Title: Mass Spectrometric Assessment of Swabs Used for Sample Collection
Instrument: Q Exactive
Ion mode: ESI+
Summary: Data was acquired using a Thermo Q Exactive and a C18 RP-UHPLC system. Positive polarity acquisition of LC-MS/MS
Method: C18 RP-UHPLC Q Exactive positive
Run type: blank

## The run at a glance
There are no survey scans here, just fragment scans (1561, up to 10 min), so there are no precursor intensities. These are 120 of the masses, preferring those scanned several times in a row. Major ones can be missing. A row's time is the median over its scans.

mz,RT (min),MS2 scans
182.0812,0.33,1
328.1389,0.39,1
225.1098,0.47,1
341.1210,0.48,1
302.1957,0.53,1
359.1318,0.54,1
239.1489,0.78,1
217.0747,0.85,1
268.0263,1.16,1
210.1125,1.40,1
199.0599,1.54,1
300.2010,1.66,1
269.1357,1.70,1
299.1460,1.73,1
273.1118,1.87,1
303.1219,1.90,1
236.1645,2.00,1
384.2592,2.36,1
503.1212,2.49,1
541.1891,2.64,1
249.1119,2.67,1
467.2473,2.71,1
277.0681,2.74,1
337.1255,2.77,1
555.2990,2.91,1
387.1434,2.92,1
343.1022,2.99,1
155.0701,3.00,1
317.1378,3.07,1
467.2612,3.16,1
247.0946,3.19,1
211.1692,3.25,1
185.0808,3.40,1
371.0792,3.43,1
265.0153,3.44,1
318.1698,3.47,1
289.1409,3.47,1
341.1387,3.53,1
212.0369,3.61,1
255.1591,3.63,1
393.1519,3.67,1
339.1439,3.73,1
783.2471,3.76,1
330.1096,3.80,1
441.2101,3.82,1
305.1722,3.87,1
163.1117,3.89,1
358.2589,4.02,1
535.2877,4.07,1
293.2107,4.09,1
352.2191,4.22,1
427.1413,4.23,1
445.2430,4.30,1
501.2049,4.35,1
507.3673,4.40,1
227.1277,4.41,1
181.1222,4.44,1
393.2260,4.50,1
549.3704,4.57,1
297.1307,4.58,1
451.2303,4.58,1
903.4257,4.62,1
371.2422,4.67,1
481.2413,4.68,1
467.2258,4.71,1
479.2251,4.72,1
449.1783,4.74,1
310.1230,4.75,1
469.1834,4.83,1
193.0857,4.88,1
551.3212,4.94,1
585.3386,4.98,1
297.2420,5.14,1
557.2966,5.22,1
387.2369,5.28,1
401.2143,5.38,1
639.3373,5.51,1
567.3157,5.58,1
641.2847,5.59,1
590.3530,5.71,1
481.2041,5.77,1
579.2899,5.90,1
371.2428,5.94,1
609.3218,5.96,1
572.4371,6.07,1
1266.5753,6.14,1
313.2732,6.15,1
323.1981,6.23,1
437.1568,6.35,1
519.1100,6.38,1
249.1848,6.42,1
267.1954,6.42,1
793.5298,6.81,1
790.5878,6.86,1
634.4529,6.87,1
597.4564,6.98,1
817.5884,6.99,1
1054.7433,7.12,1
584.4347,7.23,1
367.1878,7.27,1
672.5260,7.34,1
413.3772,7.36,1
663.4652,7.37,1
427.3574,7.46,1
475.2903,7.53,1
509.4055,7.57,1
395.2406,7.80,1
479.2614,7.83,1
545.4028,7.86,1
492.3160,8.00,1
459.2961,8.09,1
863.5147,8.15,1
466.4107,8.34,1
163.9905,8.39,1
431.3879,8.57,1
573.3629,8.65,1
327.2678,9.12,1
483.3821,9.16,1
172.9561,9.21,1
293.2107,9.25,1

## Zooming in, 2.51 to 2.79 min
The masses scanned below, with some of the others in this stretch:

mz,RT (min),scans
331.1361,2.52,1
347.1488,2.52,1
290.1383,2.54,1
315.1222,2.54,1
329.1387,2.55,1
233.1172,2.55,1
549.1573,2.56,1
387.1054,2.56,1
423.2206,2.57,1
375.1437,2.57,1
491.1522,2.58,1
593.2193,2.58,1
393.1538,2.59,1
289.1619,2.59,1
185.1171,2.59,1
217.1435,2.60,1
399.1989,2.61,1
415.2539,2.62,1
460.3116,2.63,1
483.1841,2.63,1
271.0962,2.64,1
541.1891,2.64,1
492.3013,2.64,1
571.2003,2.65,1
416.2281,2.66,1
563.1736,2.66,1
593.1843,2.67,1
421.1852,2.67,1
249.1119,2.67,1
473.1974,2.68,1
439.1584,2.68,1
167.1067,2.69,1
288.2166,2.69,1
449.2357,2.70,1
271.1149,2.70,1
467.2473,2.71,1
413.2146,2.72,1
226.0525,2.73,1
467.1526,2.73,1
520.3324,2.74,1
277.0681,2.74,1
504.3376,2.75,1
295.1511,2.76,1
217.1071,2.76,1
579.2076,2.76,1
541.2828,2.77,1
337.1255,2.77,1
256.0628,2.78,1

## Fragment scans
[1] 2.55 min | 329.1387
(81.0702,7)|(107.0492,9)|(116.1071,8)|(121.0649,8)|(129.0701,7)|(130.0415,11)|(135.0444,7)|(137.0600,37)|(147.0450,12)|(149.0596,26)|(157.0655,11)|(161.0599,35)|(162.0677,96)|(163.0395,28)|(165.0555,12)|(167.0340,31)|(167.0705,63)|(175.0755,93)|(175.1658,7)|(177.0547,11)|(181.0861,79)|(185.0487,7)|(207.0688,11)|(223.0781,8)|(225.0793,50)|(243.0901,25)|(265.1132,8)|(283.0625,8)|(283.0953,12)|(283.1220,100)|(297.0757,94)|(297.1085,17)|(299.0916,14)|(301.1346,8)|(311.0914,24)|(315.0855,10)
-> Ion formula C19H21O5+; adduct and structure open. A better scan would help confirm this.
Annotated peaks: m/z 299.0916 C17H15O5+ (C2H6 lost); m/z 283.0953 C17H15O4+ (C2H6O lost); m/z 181.0861 C10H13O3+; m/z 177.0547 C10H9O3+; m/z 175.0755 C11H11O2+; m/z 167.0705 C9H11O3+; m/z 167.0340 C8H7O4+; m/z 165.0555 C9H9O3+; m/z 163.0395 C9H7O3+; m/z 162.0677 C10H10O2+•; m/z 161.0599 C10H9O2+; m/z 157.0655 C11H9O+; m/z 149.0596 C9H9O2+; m/z 147.0450 C9H7O2+; m/z 137.0600 C8H9O2+; m/z 135.0444 C8H7O2+; m/z 130.0415 C9H6O+•; m/z 129.0701 C10H9+; m/z 121.0649 C8H9O+; m/z 107.0492 C7H7O+; m/z 81.0702 C6H9+

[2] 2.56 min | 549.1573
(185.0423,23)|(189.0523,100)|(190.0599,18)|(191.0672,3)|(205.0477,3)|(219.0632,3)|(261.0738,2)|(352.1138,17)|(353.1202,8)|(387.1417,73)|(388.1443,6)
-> Tentative composition C24H30NaO13+. A better scan would help confirm this.
Annotated peaks: m/z 387.1417 C19H24NaO7+; m/z 353.1202 C15H22NaO8+; m/z 352.1138 C15H21NaO8+•; m/z 190.0599 C9H11NaO3+•; m/z 189.0523 C9H10NaO3+; m/z 185.0423 C6H10NaO5+

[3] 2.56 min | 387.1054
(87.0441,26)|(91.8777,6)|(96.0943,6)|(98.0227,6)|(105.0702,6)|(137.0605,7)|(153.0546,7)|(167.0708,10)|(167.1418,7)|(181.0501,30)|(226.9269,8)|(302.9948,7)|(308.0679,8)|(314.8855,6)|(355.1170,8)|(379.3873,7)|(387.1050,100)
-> Tentative composition C18H20NaO8+. A better scan would help confirm this.
Annotated peaks: m/z 387.1050 C18H20NaO8+ precursor; m/z 181.0501 C9H9O4+; m/z 167.0708 C9H11O3+; m/z 153.0546 C8H9O3+; m/z 137.0605 C8H9O2+; m/z 105.0702 C8H9+; m/z 87.0441 C4H7O2+

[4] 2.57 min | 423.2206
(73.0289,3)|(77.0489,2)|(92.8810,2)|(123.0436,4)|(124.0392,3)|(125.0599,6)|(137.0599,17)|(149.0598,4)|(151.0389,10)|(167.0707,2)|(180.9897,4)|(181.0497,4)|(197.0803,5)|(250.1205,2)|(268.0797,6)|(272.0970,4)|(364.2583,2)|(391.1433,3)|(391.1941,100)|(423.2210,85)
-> Tentative composition C17H36NaO10+. Another ion of the same compound would help confirm this.
Annotated peaks: m/z 423.2210 C17H36NaO10+ precursor; m/z 391.1941 C16H32NaO9+ (CH4O lost); m/z 197.0803 C10H13O4+; m/z 151.0389 C8H7O3+; m/z 137.0599 C8H9O2+; m/z 125.0599 C7H9O2+

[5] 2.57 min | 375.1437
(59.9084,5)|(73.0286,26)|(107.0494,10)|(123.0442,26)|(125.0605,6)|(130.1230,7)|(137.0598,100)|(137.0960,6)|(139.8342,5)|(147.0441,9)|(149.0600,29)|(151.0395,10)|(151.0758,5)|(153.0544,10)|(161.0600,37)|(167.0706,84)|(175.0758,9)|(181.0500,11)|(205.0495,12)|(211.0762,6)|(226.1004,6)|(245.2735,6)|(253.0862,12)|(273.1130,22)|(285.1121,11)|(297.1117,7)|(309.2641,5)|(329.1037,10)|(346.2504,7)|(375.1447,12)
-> Likely formula C20H22O7 ([M+H]+, ion C20H23O7+).
Candidates, with the chance of each: 38% COc1cc(C2Oc3c(OC)cc(C(=O)CCO)cc3C2CO)ccc1O as [M+H]+; 4% COc1cc(C(O)C(CO)Oc2ccc(C(=O)CCO)cc2OC)ccc1O as [M+H-H2O]+; 58% something else
Annotated peaks: m/z 375.1447 C20H23O7+ precursor; m/z 329.1037 C18H17O6+ (C2H6O lost); m/z 297.1117 C18H17O4+ (C2H6O3 lost); m/z 285.1121 C17H17O4+ (C3H6O3 lost); m/z 273.1130 C16H17O4+; m/z 253.0862 C16H13O3+; m/z 211.0762 C14H11O2+; m/z 205.0495 C11H9O4+; m/z 181.0500 C9H9O4+; m/z 175.0758 C11H11O2+; m/z 167.0706 C9H11O3+; m/z 161.0600 C10H9O2+; m/z 153.0544 C8H9O3+; m/z 151.0758 C9H11O2+; m/z 151.0395 C8H7O3+; m/z 149.0600 C9H9O2+; m/z 147.0441 C9H7O2+; m/z 137.0960 C9H13O+; m/z 137.0598 C8H9O2+; m/z 125.0605 C7H9O2+; m/z 123.0442 C7H7O2+; m/z 107.0494 C7H7O+; m/z 73.0286 C3H5O2+

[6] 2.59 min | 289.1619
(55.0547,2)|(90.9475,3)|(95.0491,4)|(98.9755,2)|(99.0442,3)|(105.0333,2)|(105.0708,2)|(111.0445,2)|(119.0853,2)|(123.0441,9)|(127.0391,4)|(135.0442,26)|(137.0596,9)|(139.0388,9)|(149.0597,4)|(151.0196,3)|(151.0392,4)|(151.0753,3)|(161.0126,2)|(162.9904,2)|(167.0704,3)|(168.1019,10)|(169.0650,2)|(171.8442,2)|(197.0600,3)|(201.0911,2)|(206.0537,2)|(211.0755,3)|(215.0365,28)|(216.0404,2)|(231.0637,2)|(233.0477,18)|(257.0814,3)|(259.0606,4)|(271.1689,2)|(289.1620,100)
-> Ion formula C12H26NaO6+; adduct and structure open. Another ion of the same compound would help confirm this.

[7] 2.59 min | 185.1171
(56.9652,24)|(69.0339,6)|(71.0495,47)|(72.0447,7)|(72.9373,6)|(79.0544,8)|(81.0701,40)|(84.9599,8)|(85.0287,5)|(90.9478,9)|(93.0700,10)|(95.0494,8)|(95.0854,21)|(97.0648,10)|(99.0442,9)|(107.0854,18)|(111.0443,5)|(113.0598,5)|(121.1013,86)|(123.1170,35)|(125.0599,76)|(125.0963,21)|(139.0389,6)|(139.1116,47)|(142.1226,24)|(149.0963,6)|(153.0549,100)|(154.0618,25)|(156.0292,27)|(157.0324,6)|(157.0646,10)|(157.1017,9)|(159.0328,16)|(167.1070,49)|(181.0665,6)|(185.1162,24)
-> Likely formula C10H16O3 ([M+H]+, ion C10H17O3+).
Annotated peaks: m/z 185.1162 C10H17O3+ precursor; m/z 167.1070 C10H15O2+ (H2O lost); m/z 149.0963 C10H13O+ (2 H2O lost); m/z 139.1116 C9H15O+ (CH2O2 lost); m/z 125.0963 C8H13O+ (C2H4O2 lost); m/z 125.0599 C7H9O2+ (C3H8O lost); m/z 123.1170 C9H15+ (CH2O3 lost); m/z 121.1013 C9H13+ (CH2O2 + H2O lost); m/z 113.0598 C6H9O2+ (C4H8O lost); m/z 111.0443 C6H7O2+ (C4H10O lost); m/z 107.0854 C8H11+ (C2H6O3 lost); m/z 99.0442 C5H7O2+ (C5H10O lost); m/z 97.0648 C6H9O+ (C4H8O2 lost); m/z 95.0854 C7H11+ (C3H6O3 lost); m/z 95.0494 C6H7O+ (C4H10O2 lost); m/z 93.0700 C7H9+ (C3H8O3 lost); m/z 85.0287 C4H5O2+; m/z 81.0701 C6H9+; m/z 79.0544 C6H7+; m/z 71.0495 C4H7O+; m/z 69.0339 C4H5O+

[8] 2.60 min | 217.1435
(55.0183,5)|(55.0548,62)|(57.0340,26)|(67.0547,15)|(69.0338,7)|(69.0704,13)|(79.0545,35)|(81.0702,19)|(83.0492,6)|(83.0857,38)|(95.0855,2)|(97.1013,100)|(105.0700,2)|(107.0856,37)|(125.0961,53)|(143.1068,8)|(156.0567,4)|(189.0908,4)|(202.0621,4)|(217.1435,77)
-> A weak lead: MG 8:0;O, C11H22O5, [M+H-H2O]+.
Annotated peaks: m/z 217.1435 C11H21O4+ precursor; m/z 143.1068 C8H15O2+ (C3H6O2 lost); m/z 125.0961 C8H13O+ (C3H8O3 lost); m/z 107.0856 C8H11+; m/z 97.1013 C7H13+; m/z 83.0857 C6H11+; m/z 83.0492 C5H7O+; m/z 81.0702 C6H9+; m/z 79.0545 C6H7+; m/z 69.0704 C5H9+; m/z 69.0338 C4H5O+; m/z 67.0547 C5H7+; m/z 57.0340 C3H5O+; m/z 55.0548 C4H7+; m/z 55.0183 C3H3O+

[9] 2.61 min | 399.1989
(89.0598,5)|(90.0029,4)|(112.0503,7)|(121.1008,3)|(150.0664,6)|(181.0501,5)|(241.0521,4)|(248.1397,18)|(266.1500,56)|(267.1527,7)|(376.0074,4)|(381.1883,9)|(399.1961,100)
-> Neutral losses: H2O to 381.1883. Small ions: 121.1008 C9H13+, 112.0503 C4H6N3O+, 89.0598 C4H9O2+. Formula candidates: C16H27N6O6+, score 0.16.

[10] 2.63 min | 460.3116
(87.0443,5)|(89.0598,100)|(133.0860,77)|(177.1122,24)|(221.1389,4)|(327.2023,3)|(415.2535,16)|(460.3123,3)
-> Tentatively PEG-10EO, CCOCCOCCOCCOCCOCCOCCOCCOCCOCCO (C20H42O10, [M+NH4]+).
Candidates for C20H42O10 [M+NH4]+, with the chance of each: 55% PEG-10EO, CCOCCOCCOCCOCCOCCOCCOCCOCCOCCO; 45% something else
Annotated peaks: m/z 460.3123 C20H46NO10+ precursor; m/z 415.2535 C18H39O10+ (C2H7N lost); m/z 177.1122 C8H17O4+; m/z 133.0860 C6H13O3+; m/z 89.0598 C4H9O2+; m/z 87.0443 C4H7O2+

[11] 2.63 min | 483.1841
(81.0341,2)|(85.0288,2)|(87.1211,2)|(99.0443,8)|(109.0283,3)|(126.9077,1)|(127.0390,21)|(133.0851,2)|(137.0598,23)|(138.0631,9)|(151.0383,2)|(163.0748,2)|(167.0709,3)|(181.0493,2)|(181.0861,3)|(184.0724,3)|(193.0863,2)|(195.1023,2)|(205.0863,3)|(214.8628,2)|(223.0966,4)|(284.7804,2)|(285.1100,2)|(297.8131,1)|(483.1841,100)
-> Small ions: 167.0709 C9H11O3+, 127.0390 C6H7O3+, 109.0283 C6H5O2+, 99.0443 C5H7O2+, 85.0288 C4H5O2+, 81.0341 C5H5O+.

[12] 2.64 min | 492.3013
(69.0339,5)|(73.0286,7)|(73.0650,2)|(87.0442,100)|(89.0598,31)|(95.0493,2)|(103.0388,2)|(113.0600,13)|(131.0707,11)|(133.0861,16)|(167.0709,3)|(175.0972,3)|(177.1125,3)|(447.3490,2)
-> [M+NH4]+ of C20H42O12; a weak lead is OCCOCCOCCOCCOCCOOCCOCCOCCOCCOCCO or something close to it.
Candidates for C20H42O12 [M+NH4]+, with the chance of each: 20% OCCOCCOCCOCCOCCOOCCOCCOCCOCCOCCO; 80% something else
Annotated peaks: m/z 133.0861 C6H13O3+; m/z 131.0707 C6H11O3+; m/z 113.0600 C6H9O2+; m/z 89.0598 C4H9O2+; m/z 87.0442 C4H7O2+; m/z 73.0286 C3H5O2+; m/z 69.0339 C4H5O+

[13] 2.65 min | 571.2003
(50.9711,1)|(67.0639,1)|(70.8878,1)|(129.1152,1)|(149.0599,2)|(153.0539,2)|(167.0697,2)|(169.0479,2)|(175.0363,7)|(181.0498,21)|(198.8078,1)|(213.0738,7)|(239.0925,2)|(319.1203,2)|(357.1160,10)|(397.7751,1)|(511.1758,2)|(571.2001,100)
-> Likely formula C24H36O14 ([M+Na]+, ion C24H36NaO14+).
Annotated peaks: m/z 571.2001 C24H36NaO14+ precursor; m/z 357.1160 C14H22NaO9+; m/z 239.0925 C12H15O5+; m/z 213.0738 C8H14NaO5+; m/z 181.0498 C9H9O4+; m/z 175.0363 C8H8NaO3+; m/z 169.0479 C6H10NaO4+; m/z 167.0697 C9H11O3+; m/z 153.0539 C8H9O3+; m/z 149.0599 C9H9O2+

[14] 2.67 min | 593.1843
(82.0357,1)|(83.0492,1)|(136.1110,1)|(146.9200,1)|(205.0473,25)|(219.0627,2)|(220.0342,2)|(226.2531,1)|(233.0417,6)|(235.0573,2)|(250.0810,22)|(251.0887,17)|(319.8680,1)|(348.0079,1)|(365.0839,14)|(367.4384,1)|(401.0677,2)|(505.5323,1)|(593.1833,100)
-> Elutes with scan 13, and the two masses fit one molecule, C24H36O14, as [M+Na]+ there and [M+2Na-H]+ here. Going by this scan only: Likely formula C26H34O14 ([M+Na]+, ion C26H34NaO14+).
Candidates for C26H34O14 [M+Na]+, with the chance of each: 11% COc1cc(C(=O)OCC2OC(Oc3c(OC)cc(CC(O)CO)cc3OC)C(O)C(O)C2O)cc(OC)c1O (in silico); 89% something else
Annotated peaks: m/z 593.1833 C26H34NaO14+ precursor; m/z 401.0677 C14H18NaO12+; m/z 365.0839 C15H18NaO9+; m/z 251.0887 C11H16NaO5+; m/z 250.0810 C11H15NaO5+•; m/z 235.0573 C10H12NaO5+; m/z 233.0417 C10H10NaO5+; m/z 219.0627 C10H12NaO4+; m/z 205.0473 C9H10NaO4+; m/z 83.0492 C5H7O+

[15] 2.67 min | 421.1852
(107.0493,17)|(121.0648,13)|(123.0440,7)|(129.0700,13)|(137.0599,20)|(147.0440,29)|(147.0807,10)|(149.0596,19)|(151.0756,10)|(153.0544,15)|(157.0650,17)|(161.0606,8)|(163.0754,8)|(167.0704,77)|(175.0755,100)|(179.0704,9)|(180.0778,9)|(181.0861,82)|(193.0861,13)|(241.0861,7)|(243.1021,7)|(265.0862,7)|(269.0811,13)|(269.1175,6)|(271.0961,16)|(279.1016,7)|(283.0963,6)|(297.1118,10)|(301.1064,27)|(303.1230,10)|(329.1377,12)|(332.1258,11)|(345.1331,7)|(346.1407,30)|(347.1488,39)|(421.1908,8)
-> Likely formula C22H28O8 ([M+H]+, ion C22H29O8+).
Annotated peaks: m/z 421.1908 C22H29O8+ precursor; m/z 347.1488 C19H23O6+ (C3H6O2 lost); m/z 346.1407 C19H22O6+•; m/z 345.1331 C19H21O6+ (C3H8O2 lost); m/z 332.1258 C18H20O6+•; m/z 329.1377 C19H21O5+ (C3H8O3 lost); m/z 303.1230 C17H19O5+; m/z 301.1064 C17H17O5+; m/z 271.0961 C16H15O4+; m/z 269.1175 C17H17O3+; m/z 243.1021 C15H15O3+; m/z 241.0861 C15H13O3+; m/z 193.0861 C11H13O3+; m/z 181.0861 C10H13O3+; m/z 179.0704 C10H11O3+; m/z 175.0755 C11H11O2+; m/z 167.0704 C9H11O3+; m/z 163.0754 C10H11O2+; m/z 161.0606 C10H9O2+; m/z 157.0650 C11H9O+; m/z 153.0544 C8H9O3+; m/z 151.0756 C9H11O2+; m/z 149.0596 C9H9O2+; m/z 147.0807 C10H11O+; m/z 147.0440 C9H7O2+; m/z 137.0599 C8H9O2+; m/z 129.0700 C10H9+; m/z 123.0440 C7H7O2+; m/z 121.0648 C8H9O+; m/z 107.0493 C7H7O+

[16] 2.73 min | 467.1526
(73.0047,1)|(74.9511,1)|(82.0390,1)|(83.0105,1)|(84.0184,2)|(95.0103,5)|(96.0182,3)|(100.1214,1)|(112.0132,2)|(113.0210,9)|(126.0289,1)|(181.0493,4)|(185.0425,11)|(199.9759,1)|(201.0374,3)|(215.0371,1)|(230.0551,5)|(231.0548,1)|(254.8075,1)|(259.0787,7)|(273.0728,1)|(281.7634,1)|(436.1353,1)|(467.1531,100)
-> Likely formula C20H28O11 ([M+Na]+, ion C20H28NaO11+).
Candidates for C20H28O11 [M+Na]+, with the chance of each: 11% COC(=O)C=Cc1ccc(OC(CO)COC2OC(CO)C(O)C(O)C2O)c(OC)c1 (in silico); 89% something else
Annotated peaks: m/z 467.1531 C20H28NaO11+ precursor; m/z 273.0728 C13H14NaO5+; m/z 259.0787 C9H16NaO7+; m/z 230.0551 C11H11NaO4+•; m/z 201.0374 C6H10NaO6+; m/z 185.0425 C6H10NaO5+; m/z 181.0493 C9H9O4+; m/z 113.0210 C3H6NaO3+; m/z 95.0103 C3H4NaO2+; m/z 83.0105 C2H4NaO2+

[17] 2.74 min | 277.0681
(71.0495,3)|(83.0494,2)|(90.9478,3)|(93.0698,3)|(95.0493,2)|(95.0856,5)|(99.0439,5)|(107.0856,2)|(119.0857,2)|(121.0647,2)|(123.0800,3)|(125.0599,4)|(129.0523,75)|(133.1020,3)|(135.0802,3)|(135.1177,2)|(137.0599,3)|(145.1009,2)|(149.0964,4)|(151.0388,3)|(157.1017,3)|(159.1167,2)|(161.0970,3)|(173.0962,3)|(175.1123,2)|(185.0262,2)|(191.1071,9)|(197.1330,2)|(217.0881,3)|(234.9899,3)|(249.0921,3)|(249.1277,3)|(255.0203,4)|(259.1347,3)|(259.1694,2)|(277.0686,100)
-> Likely formula C12H14O6 ([M+Na]+, ion C12H14NaO6+). Likely class: Benzene and substituted derivatives.
Annotated peaks: m/z 277.0686 C12H14NaO6+ precursor; m/z 151.0388 C8H7O3+; m/z 149.0964 C10H13O+; m/z 137.0599 C8H9O2+; m/z 129.0523 C4H10NaO3+; m/z 125.0599 C7H9O2+; m/z 123.0800 C8H11O+; m/z 99.0439 C5H7O2+; m/z 95.0856 C7H11+

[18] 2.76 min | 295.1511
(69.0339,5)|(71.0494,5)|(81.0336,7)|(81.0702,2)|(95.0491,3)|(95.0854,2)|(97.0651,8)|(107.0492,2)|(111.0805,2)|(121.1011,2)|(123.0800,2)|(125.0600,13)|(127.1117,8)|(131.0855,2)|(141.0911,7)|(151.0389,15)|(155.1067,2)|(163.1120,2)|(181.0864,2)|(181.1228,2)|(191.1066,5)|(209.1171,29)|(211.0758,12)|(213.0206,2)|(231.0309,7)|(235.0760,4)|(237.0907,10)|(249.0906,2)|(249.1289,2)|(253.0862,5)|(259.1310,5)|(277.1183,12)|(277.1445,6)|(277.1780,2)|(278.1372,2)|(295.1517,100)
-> Ion formula C14H24NaO5+; adduct and structure open. Another ion of the same compound would help confirm this.
Annotated peaks: m/z 295.1517 C14H24NaO5+ precursor; m/z 209.1171 C12H17O3+; m/z 191.1066 C12H15O2+; m/z 181.1228 C11H17O2+; m/z 181.0864 C10H13O3+; m/z 163.1120 C11H15O+; m/z 155.1067 C9H15O2+; m/z 151.0389 C8H7O3+; m/z 141.0911 C8H13O2+; m/z 131.0855 C10H11+; m/z 127.1117 C8H15O+; m/z 125.0600 C7H9O2+; m/z 123.0800 C8H11O+; m/z 121.1011 C9H13+; m/z 111.0805 C7H11O+; m/z 107.0492 C7H7O+; m/z 97.0651 C6H9O+; m/z 95.0854 C7H11+; m/z 95.0491 C6H7O+; m/z 81.0702 C6H9+; m/z 81.0336 C5H5O+; m/z 71.0494 C4H7O+; m/z 69.0339 C4H5O+

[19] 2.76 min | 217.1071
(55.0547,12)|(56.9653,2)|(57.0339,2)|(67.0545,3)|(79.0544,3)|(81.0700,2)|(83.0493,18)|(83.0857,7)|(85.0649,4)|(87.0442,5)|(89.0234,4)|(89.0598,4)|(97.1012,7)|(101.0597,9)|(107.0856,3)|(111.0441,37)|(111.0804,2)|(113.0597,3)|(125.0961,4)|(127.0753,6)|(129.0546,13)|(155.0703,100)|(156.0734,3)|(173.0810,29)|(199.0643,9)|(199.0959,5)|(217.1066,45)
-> Ion formula C10H17O5+; adduct and structure open.
Annotated peaks: m/z 217.1066 C10H17O5+ precursor; m/z 199.0959 C10H15O4+ (H2O lost); m/z 173.0810 C8H13O4+ (C2H4O lost); m/z 155.0703 C8H11O3+ (C2H6O2 lost); m/z 129.0546 C6H9O3+ (C4H8O2 lost); m/z 127.0753 C7H11O2+ (C3H6O3 lost); m/z 125.0961 C8H13O+ (C2H4O4 lost); m/z 111.0441 C6H7O2+; m/z 101.0597 C5H9O2+; m/z 97.1012 C7H13+; m/z 89.0598 C4H9O2+; m/z 89.0234 C3H5O3+; m/z 87.0442 C4H7O2+; m/z 85.0649 C5H9O+; m/z 83.0857 C6H11+; m/z 83.0493 C5H7O+; m/z 55.0547 C4H7+

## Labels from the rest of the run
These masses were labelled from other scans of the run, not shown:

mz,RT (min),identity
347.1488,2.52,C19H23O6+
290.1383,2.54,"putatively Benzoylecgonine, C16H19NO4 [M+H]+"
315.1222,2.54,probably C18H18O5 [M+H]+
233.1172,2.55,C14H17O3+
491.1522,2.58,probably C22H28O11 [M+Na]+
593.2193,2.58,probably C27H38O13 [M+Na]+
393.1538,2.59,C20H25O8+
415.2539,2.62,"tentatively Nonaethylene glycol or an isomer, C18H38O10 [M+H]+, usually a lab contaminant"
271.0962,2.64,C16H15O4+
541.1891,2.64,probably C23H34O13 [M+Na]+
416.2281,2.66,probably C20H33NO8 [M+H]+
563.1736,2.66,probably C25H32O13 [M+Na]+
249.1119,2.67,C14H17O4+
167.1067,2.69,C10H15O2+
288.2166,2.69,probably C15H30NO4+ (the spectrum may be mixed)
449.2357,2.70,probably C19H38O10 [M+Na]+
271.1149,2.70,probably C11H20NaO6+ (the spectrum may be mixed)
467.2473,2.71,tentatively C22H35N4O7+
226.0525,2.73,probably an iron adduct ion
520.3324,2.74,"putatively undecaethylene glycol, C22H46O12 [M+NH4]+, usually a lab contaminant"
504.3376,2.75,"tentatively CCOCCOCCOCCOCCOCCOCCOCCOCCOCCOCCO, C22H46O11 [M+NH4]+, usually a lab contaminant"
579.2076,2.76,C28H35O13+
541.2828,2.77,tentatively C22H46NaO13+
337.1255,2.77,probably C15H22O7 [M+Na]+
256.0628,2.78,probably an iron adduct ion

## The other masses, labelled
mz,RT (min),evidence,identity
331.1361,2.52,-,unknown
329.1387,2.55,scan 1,probably C19H21O5+
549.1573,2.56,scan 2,tentatively C24H30NaO13+
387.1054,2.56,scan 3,tentatively C18H20NaO8+
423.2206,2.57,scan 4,tentatively C17H36NaO10+
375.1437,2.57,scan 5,probably C20H22O7 [M+H]+
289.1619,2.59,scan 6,probably C12H26NaO6+
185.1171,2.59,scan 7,probably C10H16O3 [M+H]+
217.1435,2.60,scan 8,"tentatively MG 8:0;O, C11H22O5 [M+H-H2O]+"
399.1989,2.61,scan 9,unknown
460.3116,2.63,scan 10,"tentatively PEG-10EO, C20H42O10 [M+NH4]+, usually a lab contaminant"
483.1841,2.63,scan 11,unknown
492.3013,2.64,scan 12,"tentatively OCCOCCOCCOCCOCCOOCCOCCOCCOCCOCCO or an isomer, C20H42O12 [M+NH4]+, usually a lab contaminant"
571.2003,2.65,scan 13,probably C24H36O14 [M+Na]+
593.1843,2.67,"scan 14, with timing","probably C26H34O14 [M+Na]+, though it may just be [M+2Na-H]+ of the molecule that gives 571.2003 (C24H36O14)"
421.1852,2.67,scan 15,probably C22H28O8 [M+H]+
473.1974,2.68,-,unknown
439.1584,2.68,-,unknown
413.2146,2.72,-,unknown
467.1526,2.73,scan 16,probably C20H28O11 [M+Na]+
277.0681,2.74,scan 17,probably C12H14O6 [M+Na]+
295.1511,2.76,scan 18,probably C14H24NaO5+
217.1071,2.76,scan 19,C10H17O5+